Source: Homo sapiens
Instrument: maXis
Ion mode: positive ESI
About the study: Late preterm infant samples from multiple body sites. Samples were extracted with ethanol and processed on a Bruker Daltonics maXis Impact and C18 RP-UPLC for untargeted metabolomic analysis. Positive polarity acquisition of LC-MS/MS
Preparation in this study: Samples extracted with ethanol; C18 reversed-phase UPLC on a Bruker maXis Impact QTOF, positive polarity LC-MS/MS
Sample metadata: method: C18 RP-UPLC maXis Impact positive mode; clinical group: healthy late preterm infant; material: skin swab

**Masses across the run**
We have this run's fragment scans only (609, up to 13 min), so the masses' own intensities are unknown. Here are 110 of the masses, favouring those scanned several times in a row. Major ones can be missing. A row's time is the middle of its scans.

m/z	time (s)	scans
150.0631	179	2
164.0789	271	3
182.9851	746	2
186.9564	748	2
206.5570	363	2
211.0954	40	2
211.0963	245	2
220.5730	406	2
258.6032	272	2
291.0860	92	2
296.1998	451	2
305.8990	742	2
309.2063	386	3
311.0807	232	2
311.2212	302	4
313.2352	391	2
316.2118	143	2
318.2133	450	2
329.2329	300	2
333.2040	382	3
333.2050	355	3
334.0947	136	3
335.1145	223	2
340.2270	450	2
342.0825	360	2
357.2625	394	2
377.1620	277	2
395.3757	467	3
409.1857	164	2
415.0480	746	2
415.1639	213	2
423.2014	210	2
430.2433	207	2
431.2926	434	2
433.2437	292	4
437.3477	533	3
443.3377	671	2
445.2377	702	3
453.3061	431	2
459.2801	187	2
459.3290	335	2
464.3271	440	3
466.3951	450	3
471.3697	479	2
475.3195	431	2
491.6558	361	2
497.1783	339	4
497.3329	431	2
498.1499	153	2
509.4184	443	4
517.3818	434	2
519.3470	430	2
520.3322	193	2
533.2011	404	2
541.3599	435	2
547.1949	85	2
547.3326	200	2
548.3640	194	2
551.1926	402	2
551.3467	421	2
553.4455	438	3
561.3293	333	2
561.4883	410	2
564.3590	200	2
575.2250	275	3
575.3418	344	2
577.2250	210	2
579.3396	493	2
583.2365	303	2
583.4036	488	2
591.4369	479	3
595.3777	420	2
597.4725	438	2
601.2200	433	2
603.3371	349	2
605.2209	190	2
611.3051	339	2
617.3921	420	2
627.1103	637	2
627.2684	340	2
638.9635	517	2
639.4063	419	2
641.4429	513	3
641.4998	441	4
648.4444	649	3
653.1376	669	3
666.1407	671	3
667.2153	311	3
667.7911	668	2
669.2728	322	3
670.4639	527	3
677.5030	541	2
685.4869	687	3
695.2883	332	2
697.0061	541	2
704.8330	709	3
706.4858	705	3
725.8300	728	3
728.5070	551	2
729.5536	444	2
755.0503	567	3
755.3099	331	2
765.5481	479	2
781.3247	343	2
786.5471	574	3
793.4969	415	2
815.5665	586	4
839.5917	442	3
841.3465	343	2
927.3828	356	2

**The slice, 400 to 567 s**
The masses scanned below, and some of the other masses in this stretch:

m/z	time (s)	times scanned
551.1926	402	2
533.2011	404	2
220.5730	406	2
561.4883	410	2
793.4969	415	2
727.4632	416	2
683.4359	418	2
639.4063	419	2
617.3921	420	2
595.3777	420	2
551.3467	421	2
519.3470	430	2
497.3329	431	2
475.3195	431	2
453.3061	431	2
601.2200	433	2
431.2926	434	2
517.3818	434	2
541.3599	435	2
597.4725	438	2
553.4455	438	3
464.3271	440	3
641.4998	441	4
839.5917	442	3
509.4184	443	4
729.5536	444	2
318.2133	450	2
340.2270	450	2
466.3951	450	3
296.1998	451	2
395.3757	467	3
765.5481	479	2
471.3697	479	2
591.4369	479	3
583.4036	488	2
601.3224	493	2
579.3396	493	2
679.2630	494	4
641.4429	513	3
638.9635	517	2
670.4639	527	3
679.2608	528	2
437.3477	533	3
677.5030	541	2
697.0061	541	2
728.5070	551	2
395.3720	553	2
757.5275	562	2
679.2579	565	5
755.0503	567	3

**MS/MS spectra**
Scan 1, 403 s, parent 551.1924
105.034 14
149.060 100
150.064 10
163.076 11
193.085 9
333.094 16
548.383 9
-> C30H31O10+; most likely C30H30O10 as [M+H]+. No structure assigned.
Candidates for C30H30O10 [M+H]+, with the chance of each: 0.19 O=C(OCCOCCOC(=O)c1ccccc1C(=O)OCCOCCOC(=O)c1ccccc1)c1ccccc1 (in silico); 0.81 none of these
Assigned peaks: 333.094: C17H17O7+; 193.085: C11H13O3+; 163.076: C10H11O2+; 149.060: C9H9O2+; 105.034: C7H5O+

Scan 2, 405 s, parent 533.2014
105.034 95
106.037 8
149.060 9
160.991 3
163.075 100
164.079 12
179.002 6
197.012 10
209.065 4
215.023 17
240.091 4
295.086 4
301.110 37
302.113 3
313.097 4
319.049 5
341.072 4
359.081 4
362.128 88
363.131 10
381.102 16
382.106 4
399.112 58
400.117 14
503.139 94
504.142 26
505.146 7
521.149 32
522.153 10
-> Tentative composition C26H26FN8O4+. This spectrum alone may not be enough to confirm it.
Candidates for C26H25FN8O4 [M+H]+, with the chance of each: 0.43 C#CCN(Cc1cc2c(=O)[nH]c(C)nc2cc1C)c1ccc(C(=O)NC(CCc2nn[nH]n2)C(=O)O)c(F)c1; 0.57 none of these

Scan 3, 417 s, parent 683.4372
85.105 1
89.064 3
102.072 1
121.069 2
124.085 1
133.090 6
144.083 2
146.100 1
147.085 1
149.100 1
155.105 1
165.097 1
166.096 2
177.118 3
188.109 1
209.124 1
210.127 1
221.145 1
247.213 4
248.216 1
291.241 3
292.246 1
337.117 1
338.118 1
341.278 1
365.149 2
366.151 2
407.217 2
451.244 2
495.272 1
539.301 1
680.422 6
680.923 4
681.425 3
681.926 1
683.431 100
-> Tentative composition C35H64NaO11+. This scan alone may not settle the call.

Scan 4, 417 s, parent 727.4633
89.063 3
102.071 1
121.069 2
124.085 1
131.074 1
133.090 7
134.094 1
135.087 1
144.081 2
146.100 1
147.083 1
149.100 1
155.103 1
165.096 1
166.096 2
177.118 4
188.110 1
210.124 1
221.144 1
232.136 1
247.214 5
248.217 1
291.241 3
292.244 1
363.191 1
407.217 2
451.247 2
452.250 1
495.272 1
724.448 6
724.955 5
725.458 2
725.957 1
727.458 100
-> Tentative composition C37H68NaO12+. Another ion of the same compound would help confirm this.

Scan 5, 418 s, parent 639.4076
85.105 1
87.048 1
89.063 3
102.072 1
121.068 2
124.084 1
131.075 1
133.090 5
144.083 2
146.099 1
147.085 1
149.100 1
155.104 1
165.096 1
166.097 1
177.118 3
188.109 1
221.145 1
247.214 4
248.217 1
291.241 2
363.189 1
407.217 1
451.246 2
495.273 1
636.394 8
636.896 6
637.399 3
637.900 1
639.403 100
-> Tentative composition C33H60NaO10+. This scan alone may not settle the call.

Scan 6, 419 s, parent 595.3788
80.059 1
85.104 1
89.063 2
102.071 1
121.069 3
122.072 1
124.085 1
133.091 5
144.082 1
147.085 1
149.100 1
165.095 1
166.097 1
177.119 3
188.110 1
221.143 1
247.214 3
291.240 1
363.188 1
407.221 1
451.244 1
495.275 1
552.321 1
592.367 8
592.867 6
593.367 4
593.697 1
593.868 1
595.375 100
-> Tentative composition C31H56NaO9+. This scan alone may not settle the call.

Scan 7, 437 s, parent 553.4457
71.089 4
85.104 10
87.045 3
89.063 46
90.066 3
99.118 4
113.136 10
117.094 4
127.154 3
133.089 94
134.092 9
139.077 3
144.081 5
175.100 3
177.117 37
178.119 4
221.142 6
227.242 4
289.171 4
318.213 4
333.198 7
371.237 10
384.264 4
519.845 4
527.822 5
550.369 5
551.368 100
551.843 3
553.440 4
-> Tentative composition C28H61N2O8+. Another ion of the same compound would help confirm this. Much of the strong signal is not assigned to this ion.

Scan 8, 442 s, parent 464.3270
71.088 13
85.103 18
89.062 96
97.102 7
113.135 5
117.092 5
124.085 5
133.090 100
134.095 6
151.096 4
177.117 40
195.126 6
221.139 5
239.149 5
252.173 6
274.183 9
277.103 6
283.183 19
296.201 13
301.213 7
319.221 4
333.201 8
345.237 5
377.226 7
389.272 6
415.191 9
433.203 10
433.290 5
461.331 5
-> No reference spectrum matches. No formula scored well. Low-mass fragments fit 97.102 C7H13+, 85.103 C6H13+.

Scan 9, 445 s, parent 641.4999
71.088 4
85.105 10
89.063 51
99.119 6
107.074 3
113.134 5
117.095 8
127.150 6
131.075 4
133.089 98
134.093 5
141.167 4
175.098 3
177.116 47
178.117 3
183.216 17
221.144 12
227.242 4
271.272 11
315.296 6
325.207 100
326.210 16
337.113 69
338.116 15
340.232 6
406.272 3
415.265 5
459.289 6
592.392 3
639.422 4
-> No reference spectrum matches. No formula scored well. Low-mass fragments fit 113.134 C8H17+, 99.119 C7H15+.

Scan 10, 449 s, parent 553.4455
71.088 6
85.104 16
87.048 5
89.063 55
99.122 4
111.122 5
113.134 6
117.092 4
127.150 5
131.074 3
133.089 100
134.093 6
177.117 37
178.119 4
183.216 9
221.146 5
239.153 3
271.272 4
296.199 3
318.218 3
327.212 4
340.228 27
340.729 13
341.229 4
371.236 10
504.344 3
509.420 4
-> Tentative composition C28H61N2O8+. Another ion of the same compound would help confirm this.
Assigned peaks: 371.236: C15H35N2O8+; 327.212: C13H31N2O7+; 127.150: C9H19+; 117.092: C6H13O2+; 113.134: C8H17+

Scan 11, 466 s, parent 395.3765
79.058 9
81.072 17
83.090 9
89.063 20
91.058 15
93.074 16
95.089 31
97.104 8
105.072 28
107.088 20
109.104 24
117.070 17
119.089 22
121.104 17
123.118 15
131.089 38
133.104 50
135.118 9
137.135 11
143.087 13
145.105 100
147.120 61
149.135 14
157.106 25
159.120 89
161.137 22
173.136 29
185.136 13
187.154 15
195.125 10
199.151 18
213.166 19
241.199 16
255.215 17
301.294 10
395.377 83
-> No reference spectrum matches. No formula scored well. Low-mass fragments fit 135.118 C10H15+, 123.118 C9H15+, 117.070 C9H9+.

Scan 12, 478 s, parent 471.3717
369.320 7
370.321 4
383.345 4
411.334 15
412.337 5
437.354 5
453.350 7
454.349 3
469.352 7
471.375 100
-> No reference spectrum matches. Ranked ion formulas (unconfirmed): C28H47N4O2+, score 0.34.

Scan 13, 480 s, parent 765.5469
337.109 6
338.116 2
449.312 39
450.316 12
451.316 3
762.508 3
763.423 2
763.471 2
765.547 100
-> Tentative composition C42H79NaO8P+. Another ion of the same compound would help confirm this.

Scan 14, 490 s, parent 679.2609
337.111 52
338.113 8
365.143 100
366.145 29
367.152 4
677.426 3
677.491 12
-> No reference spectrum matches. Ranked ion formulas (unconfirmed): C33H43O15+, score 0.35.

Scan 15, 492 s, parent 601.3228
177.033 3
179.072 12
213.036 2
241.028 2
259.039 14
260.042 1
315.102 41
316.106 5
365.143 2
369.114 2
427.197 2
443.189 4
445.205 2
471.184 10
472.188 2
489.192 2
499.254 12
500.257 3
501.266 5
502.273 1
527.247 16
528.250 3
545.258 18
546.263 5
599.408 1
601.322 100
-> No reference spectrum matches. Ranked ion formulas (unconfirmed): C30H49O12+, score 0.37. Losses from the precursor: C4H8 to 545.258.

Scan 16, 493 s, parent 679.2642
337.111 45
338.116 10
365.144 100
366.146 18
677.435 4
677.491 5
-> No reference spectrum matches. Ranked ion formulas (unconfirmed): C33H43O15+, score 0.19.

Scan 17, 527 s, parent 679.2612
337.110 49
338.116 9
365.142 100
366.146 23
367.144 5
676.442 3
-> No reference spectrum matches. Ranked ion formulas (unconfirmed): C33H43O15+, score 0.32.

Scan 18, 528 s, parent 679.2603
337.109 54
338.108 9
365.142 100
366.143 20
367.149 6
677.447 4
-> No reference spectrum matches. Ranked ion formulas (unconfirmed): C33H43O15+, score 0.35.

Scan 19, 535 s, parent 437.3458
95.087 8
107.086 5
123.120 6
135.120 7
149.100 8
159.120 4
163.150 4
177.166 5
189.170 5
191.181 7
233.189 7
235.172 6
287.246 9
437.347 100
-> C30H45O2+; most likely C30H44O2 as [M+H]+. No structure assigned. This scan alone may not settle the call.
Candidates for C30H44O2 [M+H]+, with the chance of each: 0.10 CC1CCC2(C)CCC3(C)C(=CC(=O)C4C5(C)C=CC(=O)C(C)(C)C5CCC43C)C2C1C (in silico); 0.09 CC1(C)CCC2(C)CCC3(C)C(=CC(=O)C4C5(C)C=CC(=O)C(C)(C)C5CCC43C)C2C1 (in silico); 0.81 none of these
Assigned peaks: 437.347: precursor; 235.172: C15H23O2+; 233.189: C16H25O+; 191.181: C14H23+; 177.166: C13H21+; 163.150: C12H19+; 107.086: C8H11+; 95.087: C7H11+

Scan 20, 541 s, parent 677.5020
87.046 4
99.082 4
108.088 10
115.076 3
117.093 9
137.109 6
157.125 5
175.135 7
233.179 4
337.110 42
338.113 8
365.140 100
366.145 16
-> Tentative composition C37H70N2NaO7+. This scan alone may not settle the call.

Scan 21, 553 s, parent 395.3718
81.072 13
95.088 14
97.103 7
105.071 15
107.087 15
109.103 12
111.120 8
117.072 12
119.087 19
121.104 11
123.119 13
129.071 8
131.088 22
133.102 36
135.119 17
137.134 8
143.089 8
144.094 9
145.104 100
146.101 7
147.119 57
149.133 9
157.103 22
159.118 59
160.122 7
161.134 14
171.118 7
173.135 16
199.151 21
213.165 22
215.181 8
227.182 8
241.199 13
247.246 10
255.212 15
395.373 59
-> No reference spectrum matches. No formula scored well. Low-mass fragments fit 137.134 C10H17+, 107.087 C8H11+, 97.103 C7H13+, 81.072 C6H9+.

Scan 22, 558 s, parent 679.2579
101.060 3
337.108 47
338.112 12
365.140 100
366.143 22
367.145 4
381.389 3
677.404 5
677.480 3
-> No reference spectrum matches. Ranked ion formulas (unconfirmed): C33H43O15+, score 0.29.

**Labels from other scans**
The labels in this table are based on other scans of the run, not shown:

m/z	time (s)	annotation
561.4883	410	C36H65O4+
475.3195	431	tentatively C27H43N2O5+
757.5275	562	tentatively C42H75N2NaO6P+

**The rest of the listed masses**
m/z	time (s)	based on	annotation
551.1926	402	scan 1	probably C30H30O10 [M+H]+
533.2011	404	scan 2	tentatively C26H26FN8O4+
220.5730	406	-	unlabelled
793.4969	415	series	likely a PEG-type polymer or detergent, one of a series 44.026 Da apart in neutral mass
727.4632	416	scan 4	tentatively C37H68NaO12+, in a PEG-type series, so probably a contaminant
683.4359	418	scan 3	tentatively C35H64NaO11+, in a PEG-type series, so probably a contaminant
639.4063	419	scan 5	tentatively C33H60NaO10+, in a PEG-type series, so probably a contaminant
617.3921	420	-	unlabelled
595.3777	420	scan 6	tentatively C31H56NaO9+, in a PEG-type series, so probably a contaminant
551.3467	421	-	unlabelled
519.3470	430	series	likely a PEG-type polymer or detergent, one of a series 44.026 Da apart in neutral mass
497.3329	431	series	likely a PEG-type polymer or detergent, one of a series 44.026 Da apart in neutral mass
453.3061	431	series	likely a PEG-type polymer or detergent, one of a series 44.026 Da apart in neutral mass
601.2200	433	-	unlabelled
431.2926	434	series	likely a PEG-type polymer or detergent, one of a series 44.026 Da apart in neutral mass
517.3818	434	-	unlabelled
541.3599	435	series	likely a PEG-type polymer or detergent, one of a series 44.026 Da apart in neutral mass
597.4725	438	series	likely a PEG-type polymer or detergent, one of a series 44.026 Da apart in neutral mass
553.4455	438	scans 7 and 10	tentatively C28H61N2O8+ (the spectrum may be mixed)
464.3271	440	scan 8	unlabelled
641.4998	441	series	likely a PEG-type polymer or detergent, one of a series 44.026 Da apart in neutral mass
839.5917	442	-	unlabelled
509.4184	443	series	likely a PEG-type polymer or detergent, one of a series 44.026 Da apart in neutral mass
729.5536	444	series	likely a PEG-type polymer or detergent, one of a series 44.026 Da apart in neutral mass
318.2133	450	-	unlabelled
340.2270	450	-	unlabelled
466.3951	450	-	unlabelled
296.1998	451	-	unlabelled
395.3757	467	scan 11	unlabelled
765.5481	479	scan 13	tentatively C42H79NaO8P+
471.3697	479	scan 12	unlabelled
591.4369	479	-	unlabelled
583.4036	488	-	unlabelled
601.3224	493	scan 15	unlabelled
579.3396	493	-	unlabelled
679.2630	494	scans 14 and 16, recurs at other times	unlabelled (perhaps background, or a peak's tail)
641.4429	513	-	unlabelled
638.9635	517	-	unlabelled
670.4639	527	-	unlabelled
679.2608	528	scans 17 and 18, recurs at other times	unlabelled (perhaps background, or a peak's tail)
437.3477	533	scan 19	probably C30H44O2 [M+H]+
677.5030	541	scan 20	tentatively C37H70N2NaO7+
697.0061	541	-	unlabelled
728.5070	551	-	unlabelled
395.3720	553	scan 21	unlabelled
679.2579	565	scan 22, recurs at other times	unlabelled (perhaps background, or a peak's tail)
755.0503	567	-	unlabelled